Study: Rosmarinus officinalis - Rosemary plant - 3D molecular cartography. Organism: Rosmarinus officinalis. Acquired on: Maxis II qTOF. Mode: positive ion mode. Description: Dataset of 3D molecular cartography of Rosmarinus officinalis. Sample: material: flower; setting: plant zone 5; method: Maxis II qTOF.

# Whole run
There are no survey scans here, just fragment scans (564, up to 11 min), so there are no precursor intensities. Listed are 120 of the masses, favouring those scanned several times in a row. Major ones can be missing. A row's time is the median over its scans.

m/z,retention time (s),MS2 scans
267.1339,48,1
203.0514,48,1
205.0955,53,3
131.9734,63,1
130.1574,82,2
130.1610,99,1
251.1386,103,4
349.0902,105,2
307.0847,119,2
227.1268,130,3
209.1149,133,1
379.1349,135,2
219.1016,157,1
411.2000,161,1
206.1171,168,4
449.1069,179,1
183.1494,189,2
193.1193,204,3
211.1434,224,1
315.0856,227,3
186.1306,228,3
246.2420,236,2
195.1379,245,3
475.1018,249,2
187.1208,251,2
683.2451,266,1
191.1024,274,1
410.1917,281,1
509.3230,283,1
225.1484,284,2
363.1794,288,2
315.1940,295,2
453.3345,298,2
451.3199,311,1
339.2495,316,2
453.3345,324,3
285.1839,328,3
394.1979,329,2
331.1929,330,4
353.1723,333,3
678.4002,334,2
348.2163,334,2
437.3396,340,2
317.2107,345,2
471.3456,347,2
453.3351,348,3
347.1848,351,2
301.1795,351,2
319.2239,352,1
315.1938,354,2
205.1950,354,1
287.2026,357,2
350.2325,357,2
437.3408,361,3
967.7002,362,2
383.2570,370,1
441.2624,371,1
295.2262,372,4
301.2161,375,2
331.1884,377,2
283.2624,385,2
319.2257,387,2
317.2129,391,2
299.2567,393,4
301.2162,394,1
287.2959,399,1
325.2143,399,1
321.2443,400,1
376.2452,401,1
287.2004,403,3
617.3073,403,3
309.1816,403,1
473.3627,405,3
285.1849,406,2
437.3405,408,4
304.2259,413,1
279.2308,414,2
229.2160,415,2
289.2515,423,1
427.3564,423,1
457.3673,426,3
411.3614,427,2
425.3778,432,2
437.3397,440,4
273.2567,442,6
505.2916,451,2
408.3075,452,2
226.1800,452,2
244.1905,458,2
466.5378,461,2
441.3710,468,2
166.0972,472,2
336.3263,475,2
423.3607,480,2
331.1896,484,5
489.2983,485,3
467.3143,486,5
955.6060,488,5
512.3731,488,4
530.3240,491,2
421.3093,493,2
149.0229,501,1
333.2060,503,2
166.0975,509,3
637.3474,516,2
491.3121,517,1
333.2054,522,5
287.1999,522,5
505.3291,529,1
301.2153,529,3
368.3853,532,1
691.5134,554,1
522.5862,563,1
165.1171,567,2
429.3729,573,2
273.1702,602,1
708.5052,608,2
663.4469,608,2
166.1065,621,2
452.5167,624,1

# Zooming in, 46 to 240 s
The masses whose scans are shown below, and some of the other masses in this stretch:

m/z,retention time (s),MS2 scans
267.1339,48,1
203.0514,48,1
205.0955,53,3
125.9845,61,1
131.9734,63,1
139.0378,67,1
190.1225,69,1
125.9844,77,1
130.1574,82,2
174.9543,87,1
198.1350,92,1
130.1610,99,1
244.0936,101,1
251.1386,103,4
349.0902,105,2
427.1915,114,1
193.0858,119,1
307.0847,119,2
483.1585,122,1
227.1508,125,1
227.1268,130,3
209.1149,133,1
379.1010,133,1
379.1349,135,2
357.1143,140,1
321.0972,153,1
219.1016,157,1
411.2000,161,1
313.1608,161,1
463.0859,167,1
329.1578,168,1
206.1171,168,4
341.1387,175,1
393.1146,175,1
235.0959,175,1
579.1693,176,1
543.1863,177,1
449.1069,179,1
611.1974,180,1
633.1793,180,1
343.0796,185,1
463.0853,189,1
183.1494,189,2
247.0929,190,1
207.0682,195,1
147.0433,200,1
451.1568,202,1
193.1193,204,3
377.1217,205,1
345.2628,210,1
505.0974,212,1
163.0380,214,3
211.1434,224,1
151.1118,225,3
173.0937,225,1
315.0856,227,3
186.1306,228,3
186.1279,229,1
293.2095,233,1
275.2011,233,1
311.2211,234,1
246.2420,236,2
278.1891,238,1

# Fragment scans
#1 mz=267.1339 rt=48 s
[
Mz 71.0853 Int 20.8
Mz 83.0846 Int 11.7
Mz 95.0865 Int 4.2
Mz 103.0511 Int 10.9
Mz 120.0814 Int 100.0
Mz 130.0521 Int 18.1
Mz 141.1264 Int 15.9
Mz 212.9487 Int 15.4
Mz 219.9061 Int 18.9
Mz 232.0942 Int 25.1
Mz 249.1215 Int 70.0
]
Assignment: Level 4: C13H18N2O4 | [M+H]+.
Assigned peaks:
249.1215 C13H17N2O3+ loss of H2O
232.0942 C13H14NO3+ loss of H2O + NH3
141.1264 C9H17O+ loss of C4H2N2O3
120.0814 C8H10N+ loss of C5H9NO4
103.0511 C3H7N2O2+ loss of C10H12O2
95.0865 C7H11+ loss of C6H8N2O4
83.0846 C6H11+ loss of C7H8N2O4
71.0853 C5H11+ loss of C8H8N2O4

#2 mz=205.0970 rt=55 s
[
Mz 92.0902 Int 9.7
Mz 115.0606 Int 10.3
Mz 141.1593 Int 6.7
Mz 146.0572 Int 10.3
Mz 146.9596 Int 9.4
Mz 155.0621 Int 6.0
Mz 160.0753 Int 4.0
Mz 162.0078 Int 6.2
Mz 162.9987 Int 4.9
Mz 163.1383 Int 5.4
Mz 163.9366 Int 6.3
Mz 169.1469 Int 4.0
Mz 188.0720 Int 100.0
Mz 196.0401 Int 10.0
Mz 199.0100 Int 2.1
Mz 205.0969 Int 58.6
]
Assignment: Ion C11H13N2O2+, likely [M+H]+ of C11H12N2O2; structure open.

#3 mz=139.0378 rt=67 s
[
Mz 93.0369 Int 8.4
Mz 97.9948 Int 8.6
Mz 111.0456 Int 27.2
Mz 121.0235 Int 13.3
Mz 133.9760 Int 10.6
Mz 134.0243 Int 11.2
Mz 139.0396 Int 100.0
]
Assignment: Best ion formula, uncertain: C7H7O3+.

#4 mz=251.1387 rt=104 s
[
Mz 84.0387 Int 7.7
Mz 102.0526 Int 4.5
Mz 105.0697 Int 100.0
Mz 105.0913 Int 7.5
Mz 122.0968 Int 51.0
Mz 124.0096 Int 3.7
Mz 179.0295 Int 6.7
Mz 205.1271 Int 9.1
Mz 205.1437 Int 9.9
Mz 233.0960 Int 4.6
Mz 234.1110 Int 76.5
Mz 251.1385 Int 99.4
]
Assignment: Ion C13H19N2O3+, likely [M+H]+ of C13H18N2O3; structure open. Estimated probability 0.96. Class: Carboxylic acids and derivatives.
Ranked candidates for C13H18N2O3 [M+H]+:
2-amino-5-oxo-5-(2-phenylethylamino)pentanoic acid, NC(CCC(=O)NCCc1ccccc1)C(=O)O (in silico), p=0.23
not listed, p=0.77
Assigned peaks:
251.1385 C13H19N2O3+ precursor
234.1110 C13H16NO3+ loss of NH3
122.0968 C8H12N+ loss of C5H7NO3
105.0913 C5H13O2+ loss of C8H6N2O
105.0697 C8H9+ loss of C5H10N2O3

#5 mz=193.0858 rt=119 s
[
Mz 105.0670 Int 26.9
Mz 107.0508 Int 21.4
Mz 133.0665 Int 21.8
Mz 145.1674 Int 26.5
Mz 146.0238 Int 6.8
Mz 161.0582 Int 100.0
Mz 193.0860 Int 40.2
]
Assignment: The ion is C11H13O3+. This scan alone may not settle the call. Estimated probability 0.97.
Assigned peaks:
193.0860 C11H13O3+ precursor
161.0582 C10H9O2+ loss of CH4O

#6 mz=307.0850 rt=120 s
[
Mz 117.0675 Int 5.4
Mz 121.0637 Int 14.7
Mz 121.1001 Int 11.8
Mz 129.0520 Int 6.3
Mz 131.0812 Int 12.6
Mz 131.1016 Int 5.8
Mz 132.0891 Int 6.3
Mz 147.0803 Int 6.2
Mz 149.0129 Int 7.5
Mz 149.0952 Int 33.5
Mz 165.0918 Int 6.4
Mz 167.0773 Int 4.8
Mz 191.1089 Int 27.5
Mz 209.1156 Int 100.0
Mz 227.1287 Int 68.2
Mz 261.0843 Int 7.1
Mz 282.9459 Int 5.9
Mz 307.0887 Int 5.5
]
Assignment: Ion C12H19O7S+, likely [M+H]+ of C12H18O7S; structure open. Estimated probability 0.92.
Ranked candidates for C12H18O7S [M+H]+:
Sulfo jasmonate, O=C(O)CC1CCC(=O)C1CC=CCCOS(=O)(=O)O, p=0.24
CC(C=CCC1C(=O)CCC1CC(=O)O)OS(=O)(=O)O, p=0.04
not listed, p=0.72
Assigned peaks:
227.1287 C12H19O4+ loss of SO3
209.1156 C12H17O3+ loss of H2O4S
191.1089 C9H19O2S+ loss of C3O5
165.0918 C10H13O2+ loss of C2H6O5S
149.0952 C10H13O+ loss of C2H6O6S
147.0803 C10H11O+
121.1001 C9H13+ loss of C3H6O7S
121.0637 C8H9O+ loss of C4H10O6S

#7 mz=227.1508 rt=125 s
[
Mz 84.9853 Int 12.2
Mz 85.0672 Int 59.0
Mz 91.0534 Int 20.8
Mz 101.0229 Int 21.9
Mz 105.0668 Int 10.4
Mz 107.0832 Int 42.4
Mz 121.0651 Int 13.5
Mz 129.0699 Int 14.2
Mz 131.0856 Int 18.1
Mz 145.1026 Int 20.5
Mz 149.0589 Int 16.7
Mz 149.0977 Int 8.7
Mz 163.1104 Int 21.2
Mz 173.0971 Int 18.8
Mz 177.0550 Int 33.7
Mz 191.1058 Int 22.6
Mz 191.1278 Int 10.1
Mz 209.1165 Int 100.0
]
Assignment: Precursor loses 2 H2O to 191.1278. Fragments with one fitting formula: 131.0856 C10H11+.

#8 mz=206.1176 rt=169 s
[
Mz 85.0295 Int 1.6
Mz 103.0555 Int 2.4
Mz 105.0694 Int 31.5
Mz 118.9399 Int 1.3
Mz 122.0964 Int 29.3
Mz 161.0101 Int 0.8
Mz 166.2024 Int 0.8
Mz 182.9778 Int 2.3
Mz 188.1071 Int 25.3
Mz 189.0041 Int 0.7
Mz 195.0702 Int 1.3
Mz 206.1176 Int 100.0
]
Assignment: Ion C12H16NO2+, likely [M+H]+ of C12H15NO2; structure open. Estimated probability 0.84.
Ranked candidates for C12H15NO2 [M+H]+:
4-oxo-N-(2-phenylethyl)butanamide, O=CCCC(=O)NCCc1ccccc1, p=0.47
not listed, p=0.53
Assigned peaks:
206.1176 C12H16NO2+ precursor
188.1071 C12H14NO+ loss of H2O
122.0964 C8H12N+ loss of C4H4O2
105.0694 C8H9+ loss of C4H7NO2
85.0295 C4H5O2+ loss of C8H11N

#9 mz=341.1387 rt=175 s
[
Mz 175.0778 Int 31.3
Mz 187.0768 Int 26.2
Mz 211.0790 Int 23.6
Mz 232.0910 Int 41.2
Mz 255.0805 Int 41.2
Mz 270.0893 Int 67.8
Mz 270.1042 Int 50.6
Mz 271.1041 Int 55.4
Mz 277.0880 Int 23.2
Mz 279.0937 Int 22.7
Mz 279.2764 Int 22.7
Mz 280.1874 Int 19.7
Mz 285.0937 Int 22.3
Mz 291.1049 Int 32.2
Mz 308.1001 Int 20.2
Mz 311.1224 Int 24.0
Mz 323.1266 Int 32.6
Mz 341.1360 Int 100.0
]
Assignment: Best ion formula, uncertain: C20H21O5+.

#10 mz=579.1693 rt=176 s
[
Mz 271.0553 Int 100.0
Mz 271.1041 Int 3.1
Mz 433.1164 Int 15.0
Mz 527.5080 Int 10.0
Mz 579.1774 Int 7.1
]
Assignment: The ion is C27H31O14+. Estimated probability 0.92. Class: Flavonoids.

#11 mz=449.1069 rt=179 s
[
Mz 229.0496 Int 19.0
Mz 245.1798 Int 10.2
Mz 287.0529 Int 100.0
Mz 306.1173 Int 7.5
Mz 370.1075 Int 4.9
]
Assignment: Best ion formula, uncertain: C21H21O11+. Estimated probability 0.68. Class: Flavonoids.
Assigned peaks:
287.0529 C15H11O6+ loss of C6H10O5
229.0496 C13H9O4+

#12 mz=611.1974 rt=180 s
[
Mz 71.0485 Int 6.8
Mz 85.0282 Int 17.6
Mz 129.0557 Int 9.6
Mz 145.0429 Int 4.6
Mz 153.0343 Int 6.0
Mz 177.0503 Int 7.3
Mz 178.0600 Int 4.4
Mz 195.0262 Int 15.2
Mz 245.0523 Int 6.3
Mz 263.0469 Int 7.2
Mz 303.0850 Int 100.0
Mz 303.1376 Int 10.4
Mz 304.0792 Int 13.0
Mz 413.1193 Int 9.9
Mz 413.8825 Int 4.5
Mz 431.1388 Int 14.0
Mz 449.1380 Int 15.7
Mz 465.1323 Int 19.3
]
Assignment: [M+H]+ of C28H34O15: Hesperidin, COc1ccc(C2CC(=O)c3c(O)cc(OC4OC(COC5OC(C)C(O)C(O)C5O)C(O)C(O)C4O)cc3O2)cc1O, or an isomer much like it. Estimated probability 0.93.
Ranked candidates for C28H34O15 [M+H]+:
Hesperidin, COc1ccc(C2CC(=O)c3c(O)cc(OC4OC(COC5OC(C)C(O)C(O)C5O)C(O)C(O)C4O)cc3O2)cc1O, p=0.48
Neohesperidin, COc1ccc(C2CC(=O)c3c(O)cc(OC4OC(CO)C(O)C(O)C4OC4OC(C)C(O)C(O)C4O)cc3O2)cc1O, p=0.06
Clematin, COc1cc(C2CC(=O)c3c(O)cc(OC4OC(COC5OC(C)C(O)C(O)C5O)C(O)C(O)C4O)cc3O2)ccc1O, p=0.05
not listed, p=0.41
Assigned peaks:
431.1388 C15H27O14+ loss of C13H8O
413.1193 C22H21O8+ loss of C6H14O7
303.1376 C21H19O2+
303.0850 C16H15O6+
129.0557 C6H9O3+
85.0282 C4H5O2+
71.0485 C4H7O+

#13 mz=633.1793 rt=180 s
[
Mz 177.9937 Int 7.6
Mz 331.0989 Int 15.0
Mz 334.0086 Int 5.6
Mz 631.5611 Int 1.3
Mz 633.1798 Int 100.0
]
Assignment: Comes out with scan 12, and together they fit one molecule, C28H34O15, as [M+H]+ there and [M+Na]+ here. [M+Na]+ of C28H34O15; a weak lead is Hesperidin, COc1ccc(C2CC(=O)c3c(O)cc(OC4OC(COC5OC(C)C(O)C(O)C5O)C(O)C(O)C4O)cc3O2)cc1O or something close to it. Estimated probability 0.52.
Ranked candidates for C28H34O15 [M+Na]+:
Hesperidin, COc1ccc(C2CC(=O)c3c(O)cc(OC4OC(COC5OC(C)C(O)C(O)C5O)C(O)C(O)C4O)cc3O2)cc1O, p=0.41
Clematin, COc1cc(C2CC(=O)c3c(O)cc(OC4OC(COC5OC(C)C(O)C(O)C5O)C(O)C(O)C4O)cc3O2)ccc1O, p=0.03
not listed, p=0.56

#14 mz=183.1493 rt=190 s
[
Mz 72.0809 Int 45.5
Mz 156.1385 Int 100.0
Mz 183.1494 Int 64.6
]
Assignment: Ion C10H19N2O+, likely [M+H]+ of C10H18N2O; structure open. Estimated probability 0.99.
Assigned peaks:
183.1494 C10H19N2O+ precursor
156.1385 C9H18NO+ loss of HCN
72.0809 C4H10N+ loss of C6H9NO

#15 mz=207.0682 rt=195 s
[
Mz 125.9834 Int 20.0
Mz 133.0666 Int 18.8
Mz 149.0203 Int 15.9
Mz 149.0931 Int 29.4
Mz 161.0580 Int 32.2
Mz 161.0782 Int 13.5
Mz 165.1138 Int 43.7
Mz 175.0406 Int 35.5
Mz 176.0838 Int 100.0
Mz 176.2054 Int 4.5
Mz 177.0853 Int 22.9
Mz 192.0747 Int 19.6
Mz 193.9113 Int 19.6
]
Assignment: Precursor loses CH4O to 175.0406, C2H2O3 to 133.0666.

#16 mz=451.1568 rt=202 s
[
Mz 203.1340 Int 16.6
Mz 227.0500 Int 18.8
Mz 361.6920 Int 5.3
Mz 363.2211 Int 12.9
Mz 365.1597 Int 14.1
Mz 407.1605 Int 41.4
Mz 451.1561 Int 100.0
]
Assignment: The ion is C20H28NaO10+. This ion alone may not settle the call.

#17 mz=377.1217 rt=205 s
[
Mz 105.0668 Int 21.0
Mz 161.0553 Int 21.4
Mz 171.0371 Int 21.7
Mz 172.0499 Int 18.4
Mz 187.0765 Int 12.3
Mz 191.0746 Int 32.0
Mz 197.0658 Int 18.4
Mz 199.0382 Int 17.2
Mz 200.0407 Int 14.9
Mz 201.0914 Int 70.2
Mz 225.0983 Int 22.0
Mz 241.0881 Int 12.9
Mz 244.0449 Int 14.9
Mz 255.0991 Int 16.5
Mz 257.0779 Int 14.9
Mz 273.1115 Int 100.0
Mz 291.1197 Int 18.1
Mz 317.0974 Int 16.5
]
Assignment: Precursor loses C2H4O2 to 317.0974, C3H2O3 to 291.1197, C6H8O6 to 201.0914.

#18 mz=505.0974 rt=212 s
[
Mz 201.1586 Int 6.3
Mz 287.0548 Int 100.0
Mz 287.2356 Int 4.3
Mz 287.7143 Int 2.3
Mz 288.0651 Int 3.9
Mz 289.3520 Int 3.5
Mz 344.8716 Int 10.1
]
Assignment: Best ion formula, uncertain: C23H21O13+. Estimated probability 0.59. Class: Flavonoids.
Ranked candidates for C23H20O13 [M+H]+:
CC(=O)OC1C(Oc2cc(-c3cc(=O)c4c(O)cc(O)cc4o3)ccc2O)OC(C(=O)O)C(O)C1O, p=0.25
CC(=O)C1(O)C(C(=O)O)OC(Oc2cc(-c3cc(=O)c4c(O)cc(O)cc4o3)ccc2O)C(O)C1O, p=0.13
Luteolin 3'-(3''-acetylglucuronide), CC(=O)OC1C(O)C(Oc2cc(-c3cc(=O)c4c(O)cc(O)cc4o3)ccc2O)OC(C(=O)O)C1O, p=0.04
CC(=O)OC1C(C(=O)O)OC(Oc2cc(-c3cc(=O)c4c(O)cc(O)cc4o3)ccc2O)C(O)C1O, p=0.03
not listed, p=0.55
Assigned peaks:
287.0548 C15H11O6+

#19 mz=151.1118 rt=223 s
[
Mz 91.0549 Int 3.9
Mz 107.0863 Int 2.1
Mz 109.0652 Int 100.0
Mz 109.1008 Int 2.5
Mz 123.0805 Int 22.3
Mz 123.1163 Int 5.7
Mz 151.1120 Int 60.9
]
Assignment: The ion is C10H15O+. Estimated probability 0.92.
Assigned peaks:
151.1120 C10H15O+ precursor
123.1163 C9H15+ loss of CO
123.0805 C8H11O+ loss of C2H4
109.0652 C7H9O+ loss of C3H6

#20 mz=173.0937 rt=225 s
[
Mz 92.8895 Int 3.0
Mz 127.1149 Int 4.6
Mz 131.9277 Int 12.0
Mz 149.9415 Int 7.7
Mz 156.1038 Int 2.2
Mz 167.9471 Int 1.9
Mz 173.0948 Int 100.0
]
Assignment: Best ion formula, uncertain: C10H14NaO+. This ion alone may not settle the call.

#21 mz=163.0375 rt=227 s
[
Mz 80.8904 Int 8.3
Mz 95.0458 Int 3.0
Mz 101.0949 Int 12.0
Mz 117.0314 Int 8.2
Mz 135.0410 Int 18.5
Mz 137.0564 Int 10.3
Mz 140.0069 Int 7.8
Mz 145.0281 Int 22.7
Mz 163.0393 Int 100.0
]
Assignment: Best ion formula, uncertain: C9H7O3+.

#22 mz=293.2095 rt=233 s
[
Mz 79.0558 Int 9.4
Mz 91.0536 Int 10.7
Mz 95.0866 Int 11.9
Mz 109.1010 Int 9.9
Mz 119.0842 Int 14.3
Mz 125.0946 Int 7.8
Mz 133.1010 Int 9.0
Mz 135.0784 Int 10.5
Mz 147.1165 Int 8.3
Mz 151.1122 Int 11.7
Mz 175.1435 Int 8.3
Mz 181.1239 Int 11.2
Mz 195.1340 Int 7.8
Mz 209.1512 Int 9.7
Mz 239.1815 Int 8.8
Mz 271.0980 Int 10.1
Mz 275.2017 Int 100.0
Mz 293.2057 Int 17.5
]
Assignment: The ion is C18H29O3+. Estimated probability 0.98.
Assigned peaks:
275.2017 C18H27O2+ loss of H2O
209.1512 C13H21O2+ loss of C5H8O
151.1122 C10H15O+ loss of C8H14O2
147.1165 C11H15+ loss of C7H14O3
133.1010 C10H13+ loss of C8H16O3
125.0946 C8H13O+ loss of C10H16O2
119.0842 C9H11+ loss of C9H18O3
109.1010 C8H13+ loss of C10H16O3
95.0866 C7H11+ loss of C11H18O3
91.0536 C7H7+

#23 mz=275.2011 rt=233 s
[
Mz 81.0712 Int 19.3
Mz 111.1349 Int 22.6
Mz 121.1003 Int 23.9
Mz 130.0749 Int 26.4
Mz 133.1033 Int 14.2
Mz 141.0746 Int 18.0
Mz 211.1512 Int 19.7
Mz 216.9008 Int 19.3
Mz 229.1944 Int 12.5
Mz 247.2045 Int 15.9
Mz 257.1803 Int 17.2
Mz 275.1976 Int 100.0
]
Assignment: Best ion formula, uncertain: C18H27O2+. This ion alone may not settle the call.

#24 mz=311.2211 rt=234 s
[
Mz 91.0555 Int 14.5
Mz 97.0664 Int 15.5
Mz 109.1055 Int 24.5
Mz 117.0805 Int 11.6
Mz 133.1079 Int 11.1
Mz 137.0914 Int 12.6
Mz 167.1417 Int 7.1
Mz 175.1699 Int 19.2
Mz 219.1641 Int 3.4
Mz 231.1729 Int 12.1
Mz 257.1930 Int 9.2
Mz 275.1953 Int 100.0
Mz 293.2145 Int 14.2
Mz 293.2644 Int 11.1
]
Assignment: Best ion formula, uncertain: C18H31O4+. This ion alone may not settle the call.

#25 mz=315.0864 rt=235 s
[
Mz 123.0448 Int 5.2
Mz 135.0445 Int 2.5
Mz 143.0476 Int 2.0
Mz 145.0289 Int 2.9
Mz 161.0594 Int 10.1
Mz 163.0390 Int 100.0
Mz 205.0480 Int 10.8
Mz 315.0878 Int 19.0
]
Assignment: Ion C17H15O6+, likely [M+H]+ of C17H14O6; structure open. Estimated probability 0.93.
Ranked candidates for C17H14O6 [M+H]+:
3,4-Dihydroxycinnamoyl-(Z)-2-(3,4-dihydroxyphenyl)ethenol, O=C(C=Cc1ccc(O)c(O)c1)OC=Cc1ccc(O)c(O)c1, p=0.07
salvianolic acid F, O=C(O)C=Cc1ccc(O)c(O)c1C=Cc1ccc(O)c(O)c1, p=0.04
not listed, p=0.89
Assigned peaks:
315.0878 C17H15O6+ precursor
205.0480 C11H9O4+ loss of C6H6O2
163.0390 C9H7O3+ loss of C8H8O3
161.0594 C10H9O2+ loss of C7H6O4
123.0448 C7H7O2+ loss of C10H8O4

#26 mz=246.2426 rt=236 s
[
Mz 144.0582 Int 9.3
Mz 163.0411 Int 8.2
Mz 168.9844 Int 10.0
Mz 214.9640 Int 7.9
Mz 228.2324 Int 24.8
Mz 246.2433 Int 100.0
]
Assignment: Ion C14H32NO2+, likely [M+H]+ of C14H31NO2; structure open.

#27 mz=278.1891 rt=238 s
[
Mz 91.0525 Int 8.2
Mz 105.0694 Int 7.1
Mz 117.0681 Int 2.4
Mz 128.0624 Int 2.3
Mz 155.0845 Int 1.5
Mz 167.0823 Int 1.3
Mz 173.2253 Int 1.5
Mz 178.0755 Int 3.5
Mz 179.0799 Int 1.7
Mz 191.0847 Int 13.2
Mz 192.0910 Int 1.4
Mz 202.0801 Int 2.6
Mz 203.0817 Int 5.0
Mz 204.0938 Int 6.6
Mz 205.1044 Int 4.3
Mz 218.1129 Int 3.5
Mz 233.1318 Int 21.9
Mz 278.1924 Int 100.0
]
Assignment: The ion is C20H24N+. Estimated probability 1.00. Class: Dibenzocycloheptenes.
Assigned peaks:
278.1924 C20H24N+ precursor
233.1318 C18H17+ loss of C2H7N
191.0847 C15H11+ loss of C5H13N
155.0845 C12H11+ loss of C8H13N
117.0681 C9H9+ loss of C11H15N
105.0694 C8H9+ loss of C12H15N
91.0525 C7H7+ loss of C13H17N

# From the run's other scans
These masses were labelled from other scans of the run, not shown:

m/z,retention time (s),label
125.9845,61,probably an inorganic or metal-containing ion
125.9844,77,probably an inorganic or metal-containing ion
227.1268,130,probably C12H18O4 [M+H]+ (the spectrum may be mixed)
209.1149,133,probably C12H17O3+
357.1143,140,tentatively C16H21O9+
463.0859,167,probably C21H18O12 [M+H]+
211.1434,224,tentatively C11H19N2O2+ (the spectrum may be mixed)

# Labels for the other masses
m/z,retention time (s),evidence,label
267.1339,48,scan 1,probably C13H18N2O4 [M+H]+
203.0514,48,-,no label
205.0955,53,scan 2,probably C11H12N2O2 [M+H]+
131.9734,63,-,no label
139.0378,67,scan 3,tentatively C7H7O3+
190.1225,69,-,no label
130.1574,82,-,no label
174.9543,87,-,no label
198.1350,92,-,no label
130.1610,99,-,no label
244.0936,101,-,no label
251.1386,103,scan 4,probably C13H18N2O3 [M+H]+
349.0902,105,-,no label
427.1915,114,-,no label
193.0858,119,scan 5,probably C11H13O3+
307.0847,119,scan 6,probably C12H18O7S [M+H]+
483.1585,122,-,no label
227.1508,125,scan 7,no label
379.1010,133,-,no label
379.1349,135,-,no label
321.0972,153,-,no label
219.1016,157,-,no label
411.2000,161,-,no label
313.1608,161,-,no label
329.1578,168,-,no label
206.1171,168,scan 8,probably C12H15NO2 [M+H]+
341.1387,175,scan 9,tentatively C20H21O5+
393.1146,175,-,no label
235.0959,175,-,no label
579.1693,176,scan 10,C27H31O14+
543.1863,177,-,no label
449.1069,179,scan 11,tentatively C21H21O11+
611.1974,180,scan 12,"Hesperidin or an isomer, C28H34O15 [M+H]+"
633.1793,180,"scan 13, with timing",probably [M+Na]+ of the molecule that gives 611.1974 (Hesperidin or an isomer)
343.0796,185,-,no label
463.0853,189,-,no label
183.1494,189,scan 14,probably C10H18N2O [M+H]+
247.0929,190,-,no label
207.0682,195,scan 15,no label
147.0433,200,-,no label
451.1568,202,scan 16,probably C20H28NaO10+
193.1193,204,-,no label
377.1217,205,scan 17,no label
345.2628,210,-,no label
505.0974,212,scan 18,tentatively C23H21O13+
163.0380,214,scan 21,tentatively C9H7O3+
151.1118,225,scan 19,C10H15O+
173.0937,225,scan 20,tentatively C10H14NaO+
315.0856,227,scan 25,probably C17H14O6 [M+H]+
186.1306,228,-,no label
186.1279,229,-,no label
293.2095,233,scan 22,C18H29O3+
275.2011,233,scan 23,tentatively C18H27O2+
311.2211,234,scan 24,tentatively C18H31O4+
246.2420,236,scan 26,probably C14H31NO2 [M+H]+
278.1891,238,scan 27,C20H24N+

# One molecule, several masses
- At 180 s, 2 masses probably come from one molecule, Hesperidin or an isomer (C28H34O15): 611.1974 [M+H]+ and 633.1793 [M+Na]+.